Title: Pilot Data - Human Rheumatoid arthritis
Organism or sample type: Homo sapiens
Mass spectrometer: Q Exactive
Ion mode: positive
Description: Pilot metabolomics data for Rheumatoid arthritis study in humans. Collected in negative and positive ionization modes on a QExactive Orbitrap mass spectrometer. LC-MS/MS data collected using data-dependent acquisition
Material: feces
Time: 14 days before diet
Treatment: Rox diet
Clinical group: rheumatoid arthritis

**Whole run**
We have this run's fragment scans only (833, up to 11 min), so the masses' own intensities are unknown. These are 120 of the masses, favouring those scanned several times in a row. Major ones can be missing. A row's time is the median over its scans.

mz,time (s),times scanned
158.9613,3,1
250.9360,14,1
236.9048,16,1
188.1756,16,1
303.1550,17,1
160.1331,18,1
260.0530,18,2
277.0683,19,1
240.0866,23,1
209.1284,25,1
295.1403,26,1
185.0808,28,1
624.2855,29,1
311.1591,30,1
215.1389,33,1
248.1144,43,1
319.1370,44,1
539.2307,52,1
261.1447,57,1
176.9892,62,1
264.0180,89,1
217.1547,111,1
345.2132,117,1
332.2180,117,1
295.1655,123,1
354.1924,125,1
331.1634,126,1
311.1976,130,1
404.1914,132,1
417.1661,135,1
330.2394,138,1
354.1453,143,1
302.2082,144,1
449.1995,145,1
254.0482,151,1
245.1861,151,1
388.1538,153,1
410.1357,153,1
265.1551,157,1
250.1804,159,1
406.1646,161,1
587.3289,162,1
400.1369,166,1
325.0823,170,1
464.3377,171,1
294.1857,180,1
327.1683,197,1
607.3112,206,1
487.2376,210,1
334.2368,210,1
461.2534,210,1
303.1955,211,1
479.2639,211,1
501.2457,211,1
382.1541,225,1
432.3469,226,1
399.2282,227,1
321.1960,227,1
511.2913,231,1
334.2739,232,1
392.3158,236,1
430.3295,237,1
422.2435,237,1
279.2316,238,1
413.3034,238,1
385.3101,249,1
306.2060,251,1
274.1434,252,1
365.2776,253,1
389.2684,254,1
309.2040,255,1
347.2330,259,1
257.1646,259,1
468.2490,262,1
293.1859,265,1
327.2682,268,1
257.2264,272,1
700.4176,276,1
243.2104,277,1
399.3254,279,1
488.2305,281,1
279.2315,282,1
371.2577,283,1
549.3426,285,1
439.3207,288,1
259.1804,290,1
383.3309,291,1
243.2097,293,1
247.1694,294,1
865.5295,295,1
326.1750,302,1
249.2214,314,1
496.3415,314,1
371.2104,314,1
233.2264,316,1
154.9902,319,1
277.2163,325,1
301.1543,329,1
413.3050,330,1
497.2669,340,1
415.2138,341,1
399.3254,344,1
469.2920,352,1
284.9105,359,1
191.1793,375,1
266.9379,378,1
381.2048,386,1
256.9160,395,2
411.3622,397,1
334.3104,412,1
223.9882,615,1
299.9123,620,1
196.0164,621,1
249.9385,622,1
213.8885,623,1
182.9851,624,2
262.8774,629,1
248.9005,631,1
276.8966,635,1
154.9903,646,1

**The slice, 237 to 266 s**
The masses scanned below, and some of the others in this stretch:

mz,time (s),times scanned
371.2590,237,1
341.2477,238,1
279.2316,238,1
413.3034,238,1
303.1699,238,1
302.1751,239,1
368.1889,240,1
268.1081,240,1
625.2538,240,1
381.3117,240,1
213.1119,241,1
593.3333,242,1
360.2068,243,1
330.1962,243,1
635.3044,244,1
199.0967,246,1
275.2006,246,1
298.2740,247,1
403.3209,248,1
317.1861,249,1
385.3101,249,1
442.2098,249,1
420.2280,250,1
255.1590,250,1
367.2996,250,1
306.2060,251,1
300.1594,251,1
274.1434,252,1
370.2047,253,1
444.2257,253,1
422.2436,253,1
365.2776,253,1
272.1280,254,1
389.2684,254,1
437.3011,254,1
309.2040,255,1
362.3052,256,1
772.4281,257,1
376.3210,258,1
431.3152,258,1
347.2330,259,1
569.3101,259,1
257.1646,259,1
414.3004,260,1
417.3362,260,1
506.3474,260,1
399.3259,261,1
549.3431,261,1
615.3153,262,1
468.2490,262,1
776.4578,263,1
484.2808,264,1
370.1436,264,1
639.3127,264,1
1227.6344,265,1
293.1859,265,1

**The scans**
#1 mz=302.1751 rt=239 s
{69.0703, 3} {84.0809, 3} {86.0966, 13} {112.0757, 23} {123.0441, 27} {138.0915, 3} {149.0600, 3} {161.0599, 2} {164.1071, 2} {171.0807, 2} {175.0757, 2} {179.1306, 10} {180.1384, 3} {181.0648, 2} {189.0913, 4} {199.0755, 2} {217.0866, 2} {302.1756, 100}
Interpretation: Likely formula C18H23NO3 ([M+H]+, ion C18H24NO3+). (p = 0.95).
Candidates for C18H23NO3 [M+H]+, with the chance of each: O=C(C=CC=CCCc1ccc(O)c(O)c1)N1CCCCC1 (in silico): 19%; something else: 81%
Peaks: 302.1756: C18H24NO3+ (precursor); 217.0866: C13H13O3+ loss of C5H11N; 199.0755: C13H11O2+; 189.0913: C12H13O2+; 180.1384: C11H18NO+; 179.1306: C11H17NO+•; 175.0757: C11H11O2+; 171.0807: C12H11O+; 164.1071: C10H14NO+; 161.0599: C10H9O2+; 149.0600: C9H9O2+; 138.0915: C8H12NO+; 123.0441: C7H7O2+; 112.0757: C6H10NO+; 86.0966: C5H12N+; 84.0809: C5H10N+; 69.0703: C5H9+

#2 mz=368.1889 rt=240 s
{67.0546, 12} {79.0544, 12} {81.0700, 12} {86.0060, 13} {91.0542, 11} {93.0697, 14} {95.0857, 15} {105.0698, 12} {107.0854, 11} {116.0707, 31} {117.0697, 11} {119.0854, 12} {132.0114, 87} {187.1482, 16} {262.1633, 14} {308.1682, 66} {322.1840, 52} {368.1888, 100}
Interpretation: Likely formula C19H29NO4S ([M+H]+, ion C19H30NO4S+). (p = 0.91).
Peaks: 368.1888: C19H30NO4S+ (precursor); 322.1840: C18H28NO2S+ loss of CH2O2; 308.1682: C17H26NO2S+ loss of C2H4O2; 262.1633: C16H24NS+; 187.1482: C14H19+; 132.0114: C4H6NO2S+; 119.0854: C9H11+; 117.0697: C9H9+; 116.0707: C5H10NO2+; 107.0854: C8H11+; 105.0698: C8H9+; 95.0857: C7H11+; 93.0697: C7H9+; 91.0542: C7H7+; 86.0060: C3H4NS+; 81.0700: C6H9+; 79.0544: C6H7+; 67.0546: C5H7+

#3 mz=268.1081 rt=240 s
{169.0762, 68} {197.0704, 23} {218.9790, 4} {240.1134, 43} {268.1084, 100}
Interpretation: Likely formula C15H13N3O2 ([M+H]+, ion C15H14N3O2+). (p = 0.75).
Peaks: 268.1084: C15H14N3O2+ (precursor); 240.1134: C14H14N3O+ loss of CO; 197.0704: C12H9N2O+ loss of C3H5NO; 169.0762: C11H9N2+ loss of C4H5NO2

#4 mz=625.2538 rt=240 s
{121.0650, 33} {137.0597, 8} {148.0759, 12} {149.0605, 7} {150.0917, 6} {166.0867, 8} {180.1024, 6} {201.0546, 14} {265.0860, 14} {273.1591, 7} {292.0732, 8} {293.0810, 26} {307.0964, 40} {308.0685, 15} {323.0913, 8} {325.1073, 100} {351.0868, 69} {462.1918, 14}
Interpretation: [M+H]+ of C36H36N2O8; probably Grossamide or its isomer, COc1cc(C2Oc3c(OC)cc(C=CC(=O)NCCc4ccc(O)cc4)cc3C2C(=O)NCCc2ccc(O)cc2)ccc1O or a near isomer. (p = 0.84). Class: 2-arylbenzofuran flavonoids.
Candidates for C36H36N2O8 [M+H]+, with the chance of each: Grossamide or its isomer, COc1cc(C2Oc3c(OC)cc(C=CC(=O)NCCc4ccc(O)cc4)cc3C2C(=O)NCCc2ccc(O)cc2)ccc1O: 36%; COc1cc(C=C(C(=O)NCCc2ccc(O)cc2)C(=Cc2ccc(O)c(OC)c2)C(=O)NCCc2ccc(O)cc2)ccc1O: 5%; COc1cc(O)cc(C2Oc3c(OC)cc(C=CC(=O)NCCc4ccc(O)cc4)cc3C2C(=O)NCCc2ccc(O)cc2)c1: 3%; something else: 56%
Peaks: 462.1918: C27H28NO6+; 351.0868: C20H15O6+; 325.1073: C19H17O5+; 323.0913: C19H15O5+; 308.0685: C18H12O5+•; 307.0964: C19H15O4+; 293.0810: C18H13O4+; 273.1591: C16H21N2O2+; 265.0860: C17H13O3+; 201.0546: C12H9O3+; 180.1024: C10H14NO2+; 166.0867: C9H12NO2+; 150.0917: C9H12NO+; 149.0605: C9H9O2+; 148.0759: C9H10NO+; 137.0597: C8H9O2+; 121.0650: C8H9O+

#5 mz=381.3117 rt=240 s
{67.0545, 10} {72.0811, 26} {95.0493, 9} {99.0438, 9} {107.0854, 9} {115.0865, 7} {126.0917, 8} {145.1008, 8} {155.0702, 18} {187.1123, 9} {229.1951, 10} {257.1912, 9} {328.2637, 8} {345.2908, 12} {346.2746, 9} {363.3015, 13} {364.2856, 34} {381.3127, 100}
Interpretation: Best ion formula, uncertain: C22H41N2O3+. (p = 0.66).
Peaks: 381.3127: C22H41N2O3+ (precursor); 364.2856: C22H38NO3+ loss of NH3; 363.3015: C22H39N2O2+ loss of H2O; 346.2746: C22H36NO2+ loss of H2O + NH3; 345.2908: C22H37N2O+ loss of 2 H2O; 328.2637: C22H34NO+ loss of 2 H2O + NH3; 187.1123: C13H15O+; 155.0702: C8H11O3+; 145.1008: C11H13+; 126.0917: C7H12NO+; 115.0865: C5H11N2O+; 107.0854: C8H11+; 99.0438: C5H7O2+; 95.0493: C6H7O+; 72.0811: C4H10N+; 67.0545: C5H7+

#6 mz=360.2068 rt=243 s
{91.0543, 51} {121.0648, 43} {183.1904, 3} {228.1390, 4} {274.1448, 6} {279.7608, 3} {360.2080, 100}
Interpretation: C23H26N3O+ fits the precursor's mass; [M+H]+ of C23H25N3O. Structure not assigned.
Peaks: 360.2080: C23H26N3O+ (precursor); 228.1390: C15H18NO+; 121.0648: C8H9O+; 91.0543: C7H7+

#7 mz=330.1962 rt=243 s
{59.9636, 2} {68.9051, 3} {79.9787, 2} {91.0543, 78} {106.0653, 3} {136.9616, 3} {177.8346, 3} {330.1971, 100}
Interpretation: Likely formula C22H23N3 ([M+H]+, ion C22H24N3+). (p = 0.79).
Candidates for C22H23N3 [M+H]+, with the chance of each: 1,2,3-tribenzylguanidine, c1ccc(CN=C(NCc2ccccc2)NCc2ccccc2)cc1: 16%; something else: 84%
Peaks: 330.1971: C22H24N3+ (precursor); 91.0543: C7H7+

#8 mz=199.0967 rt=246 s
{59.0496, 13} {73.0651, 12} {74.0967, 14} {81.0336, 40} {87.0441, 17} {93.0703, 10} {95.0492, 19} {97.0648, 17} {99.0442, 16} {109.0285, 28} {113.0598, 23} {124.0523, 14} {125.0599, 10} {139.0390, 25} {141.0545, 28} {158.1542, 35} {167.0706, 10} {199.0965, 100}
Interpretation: Likely formula C10H14O4 ([M+H]+, ion C10H15O4+). (p = 0.74).
Candidates for C10H14O4 [M+H]+, with the chance of each: 2-[5-(methoxymethyl)furan-2-yl]-1,3-dioxane, COCc1ccc(C2OCCCO2)o1: 21%; something else: 79%
Peaks: 199.0965: C10H15O4+ (precursor); 167.0706: C9H11O3+ loss of CH4O; 141.0545: C7H9O3+ loss of C3H6O; 139.0390: C7H7O3+ loss of C3H8O; 125.0599: C7H9O2+ loss of C3H6O2; 124.0523: C7H8O2+•; 113.0598: C6H9O2+ loss of C4H6O2; 109.0285: C6H5O2+ loss of C4H10O2; 99.0442: C5H7O2+; 97.0648: C6H9O+; 95.0492: C6H7O+; 93.0703: C7H9+; 87.0441: C4H7O2+; 81.0336: C5H5O+; 73.0651: C4H9O+; 59.0496: C3H7O+

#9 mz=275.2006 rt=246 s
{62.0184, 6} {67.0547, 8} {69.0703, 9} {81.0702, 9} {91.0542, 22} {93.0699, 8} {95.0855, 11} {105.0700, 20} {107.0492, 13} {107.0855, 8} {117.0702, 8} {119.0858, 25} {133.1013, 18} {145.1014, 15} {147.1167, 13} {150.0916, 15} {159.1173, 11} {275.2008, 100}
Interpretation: Composition C18H27O2+; not identified further. (p = 1.00).
Peaks: 275.2008: C18H27O2+ (precursor); 159.1173: C12H15+; 147.1167: C11H15+; 145.1014: C11H13+; 133.1013: C10H13+; 119.0858: C9H11+; 117.0702: C9H9+; 107.0855: C8H11+; 107.0492: C7H7O+; 105.0700: C8H9+; 95.0855: C7H11+; 93.0699: C7H9+; 91.0542: C7H7+; 81.0702: C6H9+; 69.0703: C5H9+; 67.0547: C5H7+

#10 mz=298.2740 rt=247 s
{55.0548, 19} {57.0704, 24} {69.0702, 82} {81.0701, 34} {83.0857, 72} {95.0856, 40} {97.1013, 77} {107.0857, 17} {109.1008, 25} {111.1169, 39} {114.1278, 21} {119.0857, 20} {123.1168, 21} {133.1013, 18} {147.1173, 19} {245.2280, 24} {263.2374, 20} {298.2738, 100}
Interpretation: Composition C18H36NO2+; not identified further. (p = 1.00).
Peaks: 298.2738: C18H36NO2+ (precursor); 263.2374: C18H31O+ loss of H2O + NH3; 147.1173: C11H15+; 133.1013: C10H13+; 123.1168: C9H15+; 119.0857: C9H11+; 114.1278: C7H16N+; 111.1169: C8H15+; 109.1008: C8H13+; 107.0857: C8H11+; 97.1013: C7H13+; 95.0856: C7H11+; 83.0857: C6H11+; 81.0701: C6H9+; 69.0702: C5H9+; 57.0704: C4H9+; 55.0548: C4H7+

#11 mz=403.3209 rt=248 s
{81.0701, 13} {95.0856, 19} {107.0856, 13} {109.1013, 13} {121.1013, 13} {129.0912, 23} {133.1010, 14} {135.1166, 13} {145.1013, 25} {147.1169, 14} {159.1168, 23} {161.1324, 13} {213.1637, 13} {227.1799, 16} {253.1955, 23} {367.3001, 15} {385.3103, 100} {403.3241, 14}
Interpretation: Composition C26H43O3+; not identified further. (p = 1.00). Class: Steroids and steroid derivatives.
Peaks: 403.3241: C26H43O3+ (precursor); 385.3103: C26H41O2+ loss of H2O; 367.3001: C26H39O+ loss of 2 H2O; 227.1799: C17H23+; 213.1637: C16H21+; 161.1324: C12H17+; 159.1168: C12H15+; 147.1169: C11H15+; 145.1013: C11H13+; 135.1166: C10H15+; 133.1010: C10H13+; 129.0912: C7H13O2+; 121.1013: C9H13+; 109.1013: C8H13+; 107.0856: C8H11+; 95.0856: C7H11+; 81.0701: C6H9+

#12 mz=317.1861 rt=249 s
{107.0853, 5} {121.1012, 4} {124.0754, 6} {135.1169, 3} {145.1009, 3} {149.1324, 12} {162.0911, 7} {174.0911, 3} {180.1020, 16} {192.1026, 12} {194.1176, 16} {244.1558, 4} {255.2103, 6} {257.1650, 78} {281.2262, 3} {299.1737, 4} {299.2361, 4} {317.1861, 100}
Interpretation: Likely formula C18H24N2O3 ([M+H]+, ion C18H25N2O3+). (p = 0.90).
Peaks: 317.1861: C18H25N2O3+ (precursor); 257.1650: C16H21N2O+ loss of C2H4O2; 194.1176: C11H16NO2+; 192.1026: C11H14NO2+; 180.1020: C10H14NO2+; 174.0911: C11H12NO+; 162.0911: C10H12NO+; 149.1324: C11H17+; 145.1009: C11H13+; 124.0754: C7H10NO+; 121.1012: C9H13+; 107.0853: C8H11+

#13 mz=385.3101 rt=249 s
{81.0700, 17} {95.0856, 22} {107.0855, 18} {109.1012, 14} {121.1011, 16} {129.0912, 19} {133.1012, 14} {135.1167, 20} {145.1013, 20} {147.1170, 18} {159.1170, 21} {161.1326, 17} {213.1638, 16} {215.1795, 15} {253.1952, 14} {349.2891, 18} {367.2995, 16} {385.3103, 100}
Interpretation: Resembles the [M+H-H2O]+ spectrum of 24-oxocholesterol (LMST01010133) (CC(C)C(=O)CCC(C)C1CCC2C3CC=C4CC(O)CCC4(C)C3CCC12C, m/z 383.3308); the precursor differs by +O -CH2. That gives C26H41O2+. The formula is firmer than the structure.
Peaks: 385.3103: C26H41O2+ (precursor); 367.2995: C26H39O+ loss of H2O; 253.1952: C19H25+; 215.1795: C16H23+; 213.1638: C16H21+; 161.1326: C12H17+; 159.1170: C12H15+; 147.1170: C11H15+; 145.1013: C11H13+; 135.1167: C10H15+; 133.1012: C10H13+; 129.0912: C7H13O2+; 121.1011: C9H13+; 109.1012: C8H13+; 107.0855: C8H11+; 95.0856: C7H11+; 81.0700: C6H9+

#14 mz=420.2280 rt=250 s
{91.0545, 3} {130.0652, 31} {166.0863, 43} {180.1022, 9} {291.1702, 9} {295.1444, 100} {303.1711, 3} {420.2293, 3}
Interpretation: Best ion formula, uncertain: C25H30N3O3+. (p = 0.61).
Peaks: 420.2293: C25H30N3O3+ (precursor); 295.1444: C18H19N2O2+; 291.1702: C16H23N2O3+; 180.1022: C10H14NO2+; 166.0863: C9H12NO2+; 130.0652: C9H8N+

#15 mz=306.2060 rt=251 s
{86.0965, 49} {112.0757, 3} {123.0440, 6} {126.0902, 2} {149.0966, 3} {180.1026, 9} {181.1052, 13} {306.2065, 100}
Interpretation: Likely formula C18H27NO3 ([M+H]+, ion C18H28NO3+). (p = 0.95).
Candidates for C18H27NO3 [M+H]+, with the chance of each: O=C(CCCCCCc1ccc(O)c(O)c1)N1CCCCC1 (in silico): 23%; something else: 77%
Peaks: 306.2065: C18H28NO3+ (precursor); 180.1026: C10H14NO2+; 149.0966: C10H13O+; 123.0440: C7H7O2+; 112.0757: C6H10NO+; 86.0965: C5H12N+

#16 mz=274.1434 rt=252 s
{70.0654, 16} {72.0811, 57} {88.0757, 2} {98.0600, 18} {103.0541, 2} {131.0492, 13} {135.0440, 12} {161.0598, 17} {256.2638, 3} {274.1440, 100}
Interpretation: Composition C16H20NO3+; not identified further. (p = 0.99). Class: Benzodioxoles.
Candidates for C16H19NO3 [M+H]+, with the chance of each: 5-(1,3-benzodioxol-5-yl)-1-pyrrolidin-1-ylpent-4-en-1-one, O=C(CCC=Cc1ccc2c(c1)OCO2)N1CCCC1 (in silico): 13%; something else: 87%
Peaks: 274.1440: C16H20NO3+ (precursor); 161.0598: C10H9O2+; 135.0440: C8H7O2+; 131.0492: C9H7O+; 98.0600: C5H8NO+; 72.0811: C4H10N+; 70.0654: C4H8N+

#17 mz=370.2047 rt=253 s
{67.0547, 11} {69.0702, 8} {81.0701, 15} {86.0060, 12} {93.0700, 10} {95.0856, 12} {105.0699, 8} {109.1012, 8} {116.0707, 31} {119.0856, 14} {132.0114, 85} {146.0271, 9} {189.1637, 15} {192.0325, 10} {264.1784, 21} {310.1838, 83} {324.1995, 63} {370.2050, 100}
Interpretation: Likely formula C19H31NO4S ([M+H]+, ion C19H32NO4S+). (p = 0.88). Class: Carboxylic acids and derivatives.
Peaks: 370.2050: C19H32NO4S+ (precursor); 324.1995: C18H30NO2S+ loss of CH2O2; 310.1838: C17H28NO2S+ loss of C2H4O2; 264.1784: C16H26NS+; 192.0325: C6H10NO4S+; 189.1637: C14H21+; 146.0271: C5H8NO2S+; 132.0114: C4H6NO2S+; 119.0856: C9H11+; 116.0707: C5H10NO2+; 109.1012: C8H13+; 105.0699: C8H9+; 95.0856: C7H11+; 93.0700: C7H9+; 86.0060: C3H4NS+; 81.0701: C6H9+; 69.0702: C5H9+; 67.0547: C5H7+

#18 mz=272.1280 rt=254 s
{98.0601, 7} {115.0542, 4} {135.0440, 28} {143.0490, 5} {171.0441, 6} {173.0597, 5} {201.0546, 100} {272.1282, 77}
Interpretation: Formula C16H17NO3, ion [M+H]+. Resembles Piperyline (O=C(C=CC=Cc1ccc2c(c1)OCO2)N1CCCC1) but not peak for peak; possibly an isomer. (Organoheterocyclic compounds > Benzodioxoles).
Peaks: 272.1282: C16H18NO3+ (precursor); 201.0546: C12H9O3+ loss of C4H9N; 173.0597: C11H9O2+ loss of C5H9NO; 171.0441: C11H7O2+; 143.0490: C10H7O+; 135.0440: C8H7O2+; 115.0542: C9H7+; 98.0601: C5H8NO+

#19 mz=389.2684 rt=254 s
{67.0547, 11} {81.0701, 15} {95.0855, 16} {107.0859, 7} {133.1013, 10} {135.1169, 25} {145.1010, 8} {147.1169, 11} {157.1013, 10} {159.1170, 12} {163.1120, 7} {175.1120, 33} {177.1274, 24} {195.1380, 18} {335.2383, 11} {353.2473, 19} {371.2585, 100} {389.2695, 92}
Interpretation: Composition C24H37O4+; not identified further. (p = 1.00).
Peaks: 389.2695: C24H37O4+ (precursor); 371.2585: C24H35O3+ loss of H2O; 353.2473: C24H33O2+ loss of 2 H2O; 195.1380: C12H19O2+; 177.1274: C12H17O+; 175.1120: C12H15O+; 163.1120: C11H15O+; 159.1170: C12H15+; 157.1013: C12H13+; 147.1169: C11H15+; 145.1010: C11H13+; 135.1169: C10H15+; 133.1013: C10H13+; 107.0859: C8H11+; 95.0855: C7H11+; 81.0701: C6H9+; 67.0547: C5H7+

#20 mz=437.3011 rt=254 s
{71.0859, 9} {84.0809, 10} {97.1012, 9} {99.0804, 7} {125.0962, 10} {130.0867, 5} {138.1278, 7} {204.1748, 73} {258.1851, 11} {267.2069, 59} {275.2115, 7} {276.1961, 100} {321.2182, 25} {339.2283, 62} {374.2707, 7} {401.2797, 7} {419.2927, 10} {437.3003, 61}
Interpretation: Composition C24H41N2O5+; not identified further. (p = 0.93).
Peaks: 437.3003: C24H41N2O5+ (precursor); 401.2797: C24H37N2O3+ loss of 2 H2O; 339.2283: C18H31N2O4+ loss of C6H10O; 321.2182: C18H29N2O3+; 276.1961: C17H26NO2+; 275.2115: C17H27N2O+; 267.2069: C15H27N2O2+; 258.1851: C17H24NO+; 204.1748: C14H22N+; 138.1278: C9H16N+; 130.0867: C6H12NO2+; 125.0962: C8H13O+; 99.0804: C6H11O+; 97.1012: C7H13+; 84.0809: C5H10N+; 71.0859: C5H11+

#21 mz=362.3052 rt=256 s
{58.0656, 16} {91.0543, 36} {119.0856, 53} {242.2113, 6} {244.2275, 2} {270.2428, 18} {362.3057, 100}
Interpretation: Composition C23H40NO2+; not identified further. (p = 1.00).
Peaks: 362.3057: C23H40NO2+ (precursor); 270.2428: C16H32NO2+ loss of C7H8; 244.2275: C14H30NO2+; 242.2113: C14H28NO2+; 119.0856: C9H11+; 91.0543: C7H7+; 58.0656: C3H8N+

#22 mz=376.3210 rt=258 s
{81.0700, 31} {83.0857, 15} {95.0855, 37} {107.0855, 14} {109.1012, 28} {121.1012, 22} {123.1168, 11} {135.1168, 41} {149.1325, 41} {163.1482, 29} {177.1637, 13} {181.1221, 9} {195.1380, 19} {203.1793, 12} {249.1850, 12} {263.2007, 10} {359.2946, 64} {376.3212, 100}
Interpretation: Composition C24H42NO2+; not identified further. (p = 1.00).
Peaks: 376.3212: C24H42NO2+ (precursor); 359.2946: C24H39O2+ loss of NH3; 263.2007: C17H27O2+; 249.1850: C16H25O2+; 203.1793: C15H23+; 195.1380: C12H19O2+; 181.1221: C11H17O2+; 177.1637: C13H21+; 163.1482: C12H19+; 149.1325: C11H17+; 135.1168: C10H15+; 123.1168: C9H15+; 121.1012: C9H13+; 109.1012: C8H13+; 107.0855: C8H11+; 95.0855: C7H11+; 83.0857: C6H11+; 81.0700: C6H9+

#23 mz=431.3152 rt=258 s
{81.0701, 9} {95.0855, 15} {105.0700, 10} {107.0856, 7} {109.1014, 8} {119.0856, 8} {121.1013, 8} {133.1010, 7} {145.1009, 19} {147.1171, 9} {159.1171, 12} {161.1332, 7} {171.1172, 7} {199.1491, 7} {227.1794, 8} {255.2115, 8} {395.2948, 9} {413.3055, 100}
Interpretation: Composition C27H43O4+; not identified further. (p = 1.00). Class: Steroids and steroid derivatives.
Peaks: 413.3055: C27H41O3+ loss of H2O; 395.2948: C27H39O2+ loss of 2 H2O; 255.2115: C19H27+; 227.1794: C17H23+; 199.1491: C15H19+; 171.1172: C13H15+; 161.1332: C12H17+; 159.1171: C12H15+; 147.1171: C11H15+; 145.1009: C11H13+; 133.1010: C10H13+; 121.1013: C9H13+; 119.0856: C9H11+; 109.1014: C8H13+; 107.0856: C8H11+; 105.0700: C8H9+; 95.0855: C7H11+; 81.0701: C6H9+

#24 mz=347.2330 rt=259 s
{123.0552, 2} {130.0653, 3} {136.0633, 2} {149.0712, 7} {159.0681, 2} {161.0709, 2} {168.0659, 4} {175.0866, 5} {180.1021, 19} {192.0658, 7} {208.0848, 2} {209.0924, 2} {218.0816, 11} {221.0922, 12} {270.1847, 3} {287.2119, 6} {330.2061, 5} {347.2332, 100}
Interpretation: Likely formula C20H30N2O3 ([M+H]+, ion C20H31N2O3+). (p = 0.88).
Peaks: 347.2332: C20H31N2O3+ (precursor); 330.2061: C20H28NO3+ loss of NH3; 287.2119: C18H27N2O+ loss of C2H4O2; 270.1847: C18H24NO+ loss of C2H7NO2; 221.0922: C11H13N2O3+; 218.0816: C12H12NO3+; 209.0924: C10H13N2O3+; 192.0658: C10H10NO3+; 180.1021: C10H14NO2+; 175.0866: C10H11N2O+; 168.0659: C8H10NO3+; 161.0709: C9H9N2O+; 159.0681: C10H9NO+•; 149.0712: C8H9N2O+; 130.0653: C9H8N+; 123.0552: C6H7N2O+

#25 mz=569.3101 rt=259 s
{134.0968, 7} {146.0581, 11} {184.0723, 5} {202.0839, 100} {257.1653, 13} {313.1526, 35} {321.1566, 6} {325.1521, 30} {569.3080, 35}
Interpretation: Best ion formula, uncertain: C32H42N4NaO4+. (p = 0.66).
Peaks: 569.3080: C32H42N4NaO4+ (precursor); 325.1521: C17H22N2NaO3+; 313.1526: C16H22N2NaO3+; 257.1653: C16H21N2O+; 202.0839: C10H13NNaO2+; 146.0581: C7H9NNaO+; 134.0968: C9H12N+

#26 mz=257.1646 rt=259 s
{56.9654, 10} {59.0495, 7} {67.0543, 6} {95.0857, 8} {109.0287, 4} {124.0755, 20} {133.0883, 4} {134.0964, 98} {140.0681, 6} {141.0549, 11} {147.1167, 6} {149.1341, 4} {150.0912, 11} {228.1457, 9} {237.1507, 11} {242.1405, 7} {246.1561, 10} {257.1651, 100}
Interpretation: Best ion formula, uncertain: C16H21N2O+. (p = 0.67).
Peaks: 257.1651: C16H21N2O+ (precursor); 150.0912: C9H12NO+; 147.1167: C11H15+; 134.0964: C9H12N+; 124.0755: C7H10NO+; 95.0857: C7H11+; 67.0543: C5H7+; 59.0495: C3H7O+

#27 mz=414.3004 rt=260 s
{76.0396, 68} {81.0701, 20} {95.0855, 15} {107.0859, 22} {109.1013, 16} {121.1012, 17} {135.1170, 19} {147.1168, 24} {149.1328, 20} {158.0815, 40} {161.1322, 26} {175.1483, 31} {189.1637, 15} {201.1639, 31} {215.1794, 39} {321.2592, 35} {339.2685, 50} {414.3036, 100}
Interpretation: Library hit: Glycoursodeoxycholic acid; C26H43NO5; [M+H-2H2O]+; C1C(O)CCC2(C)C1CC(O)C1C2CCC2(C)C(C(C)CCC(=O)NCC(=O)O)CCC12. The spectrum does not separate it from glycodeoxycholic acid (CC(CCC(=O)NCC(=O)O)C1CCC2C3CCC4CC(O)CCC4(C)C3CC(O)C12C). Compound class: Lipids and lipid-like molecules > Steroids and steroid derivatives.
Peaks: 414.3036: C26H40NO3+ (precursor); 339.2685: C24H35O+ loss of C2H5NO2; 215.1794: C16H23+; 201.1639: C15H21+; 189.1637: C14H21+; 175.1483: C13H19+; 161.1322: C12H17+; 158.0815: C7H12NO3+; 149.1328: C11H17+; 147.1168: C11H15+; 135.1170: C10H15+; 121.1012: C9H13+; 109.1013: C8H13+; 107.0859: C8H11+; 95.0855: C7H11+; 81.0701: C6H9+; 76.0396: C2H6NO2+

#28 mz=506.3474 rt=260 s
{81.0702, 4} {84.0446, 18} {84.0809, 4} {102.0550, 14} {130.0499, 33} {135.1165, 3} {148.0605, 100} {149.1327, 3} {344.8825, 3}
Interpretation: Tentatively glutamylolithocholic acid, CC(CCC(=O)NC(CCC(=O)O)C(=O)O)C1CCC2C3CCC4CC(O)CCC4(C)C3CCC12C or a related isomer (C29H47NO6, [M+H]+). (p = 0.51). Class: Steroids and steroid derivatives.
Candidates for C29H47NO6 [M+H]+, with the chance of each: glutamylolithocholic acid, CC(CCC(=O)NC(CCC(=O)O)C(=O)O)C1CCC2C3CCC4CC(O)CCC4(C)C3CCC12C: 37%; something else: 63%
Peaks: 148.0605: C5H10NO4+; 130.0499: C5H8NO3+; 102.0550: C4H8NO2+; 84.0446: C4H6NO+

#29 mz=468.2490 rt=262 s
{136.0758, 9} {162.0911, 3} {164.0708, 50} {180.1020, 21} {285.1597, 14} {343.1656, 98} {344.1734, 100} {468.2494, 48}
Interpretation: Formula candidates: C26H34N3O5+, score 0.78. The first would be C26H33N3O5 as [M+H]+. If C26H34N3O5+: assigned product ions: 343.1656 C19H23N2O4+, 285.1597 C17H21N2O2+, 180.1020 C10H14NO2+, 164.0708 C9H10NO2+, 136.0758 C8H10NO+.

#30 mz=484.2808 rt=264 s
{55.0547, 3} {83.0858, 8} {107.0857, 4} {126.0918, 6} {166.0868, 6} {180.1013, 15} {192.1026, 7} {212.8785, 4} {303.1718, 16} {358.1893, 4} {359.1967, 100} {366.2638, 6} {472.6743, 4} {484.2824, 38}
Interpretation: Fragments with one fitting formula: 166.0868 C9H12NO2+, 126.0918 C7H12NO+, 83.0858 C6H11+.

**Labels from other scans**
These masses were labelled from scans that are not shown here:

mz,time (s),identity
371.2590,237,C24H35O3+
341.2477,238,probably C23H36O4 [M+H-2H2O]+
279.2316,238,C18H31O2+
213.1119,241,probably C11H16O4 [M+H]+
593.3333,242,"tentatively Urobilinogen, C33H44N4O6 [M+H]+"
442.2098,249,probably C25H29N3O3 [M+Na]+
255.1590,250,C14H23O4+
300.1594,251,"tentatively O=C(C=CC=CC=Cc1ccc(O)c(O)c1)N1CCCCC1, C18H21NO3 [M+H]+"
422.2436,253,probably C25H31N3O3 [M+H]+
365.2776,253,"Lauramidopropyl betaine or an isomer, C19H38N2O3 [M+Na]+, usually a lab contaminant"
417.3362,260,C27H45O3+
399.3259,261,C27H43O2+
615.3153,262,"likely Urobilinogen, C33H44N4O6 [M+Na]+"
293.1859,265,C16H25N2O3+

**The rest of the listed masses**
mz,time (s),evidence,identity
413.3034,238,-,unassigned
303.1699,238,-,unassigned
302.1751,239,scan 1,probably C18H23NO3 [M+H]+
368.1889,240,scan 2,probably C19H29NO4S [M+H]+
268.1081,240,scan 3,probably C15H13N3O2 [M+H]+
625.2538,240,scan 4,"likely Grossamide or its isomer, C36H36N2O8 [M+H]+"
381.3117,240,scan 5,tentatively C22H41N2O3+
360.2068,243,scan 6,probably C23H25N3O [M+H]+
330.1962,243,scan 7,probably C22H23N3 [M+H]+
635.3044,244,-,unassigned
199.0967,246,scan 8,probably C10H14O4 [M+H]+
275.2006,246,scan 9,C18H27O2+
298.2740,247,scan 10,C18H36NO2+
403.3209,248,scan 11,C26H43O3+
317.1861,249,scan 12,probably C18H24N2O3 [M+H]+
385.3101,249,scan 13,C26H41O2+
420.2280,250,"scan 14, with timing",probably [M+H]+ of the molecule that gives 442.2098 (C25H29N3O3)
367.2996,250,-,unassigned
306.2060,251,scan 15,probably C18H27NO3 [M+H]+
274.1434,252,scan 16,C16H20NO3+
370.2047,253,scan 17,probably C19H31NO4S [M+H]+
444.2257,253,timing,probably [M+Na]+ of the molecule that gives 422.2436 (C25H31N3O3)
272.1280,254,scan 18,"tentatively Piperyline or an isomer, C16H17NO3 [M+H]+"
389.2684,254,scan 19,C24H37O4+
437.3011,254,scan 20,C24H41N2O5+
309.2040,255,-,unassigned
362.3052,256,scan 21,C23H40NO2+
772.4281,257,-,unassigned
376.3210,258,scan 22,C24H42NO2+
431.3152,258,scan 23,C27H43O4+
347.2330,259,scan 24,probably C20H30N2O3 [M+H]+
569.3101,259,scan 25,tentatively C32H42N4NaO4+
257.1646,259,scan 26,tentatively C16H21N2O+
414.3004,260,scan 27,"putatively Glycoursodeoxycholic acid or an isomer, C26H43NO5 [M+H-2H2O]+"
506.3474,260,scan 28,"tentatively glutamylolithocholic acid or an isomer, C29H47NO6 [M+H]+"
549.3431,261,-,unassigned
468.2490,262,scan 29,unassigned
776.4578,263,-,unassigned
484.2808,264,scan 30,unassigned
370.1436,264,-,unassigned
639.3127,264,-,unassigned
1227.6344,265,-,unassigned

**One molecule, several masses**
- At 249 s, 2 masses probably come from one molecule, C25H29N3O3: 442.2098 [M+Na]+ and 420.2280 [M+H]+.
- At 253 s, 2 masses probably come from one molecule, C25H31N3O3: 422.2436 [M+H]+ and 444.2257 [M+Na]+.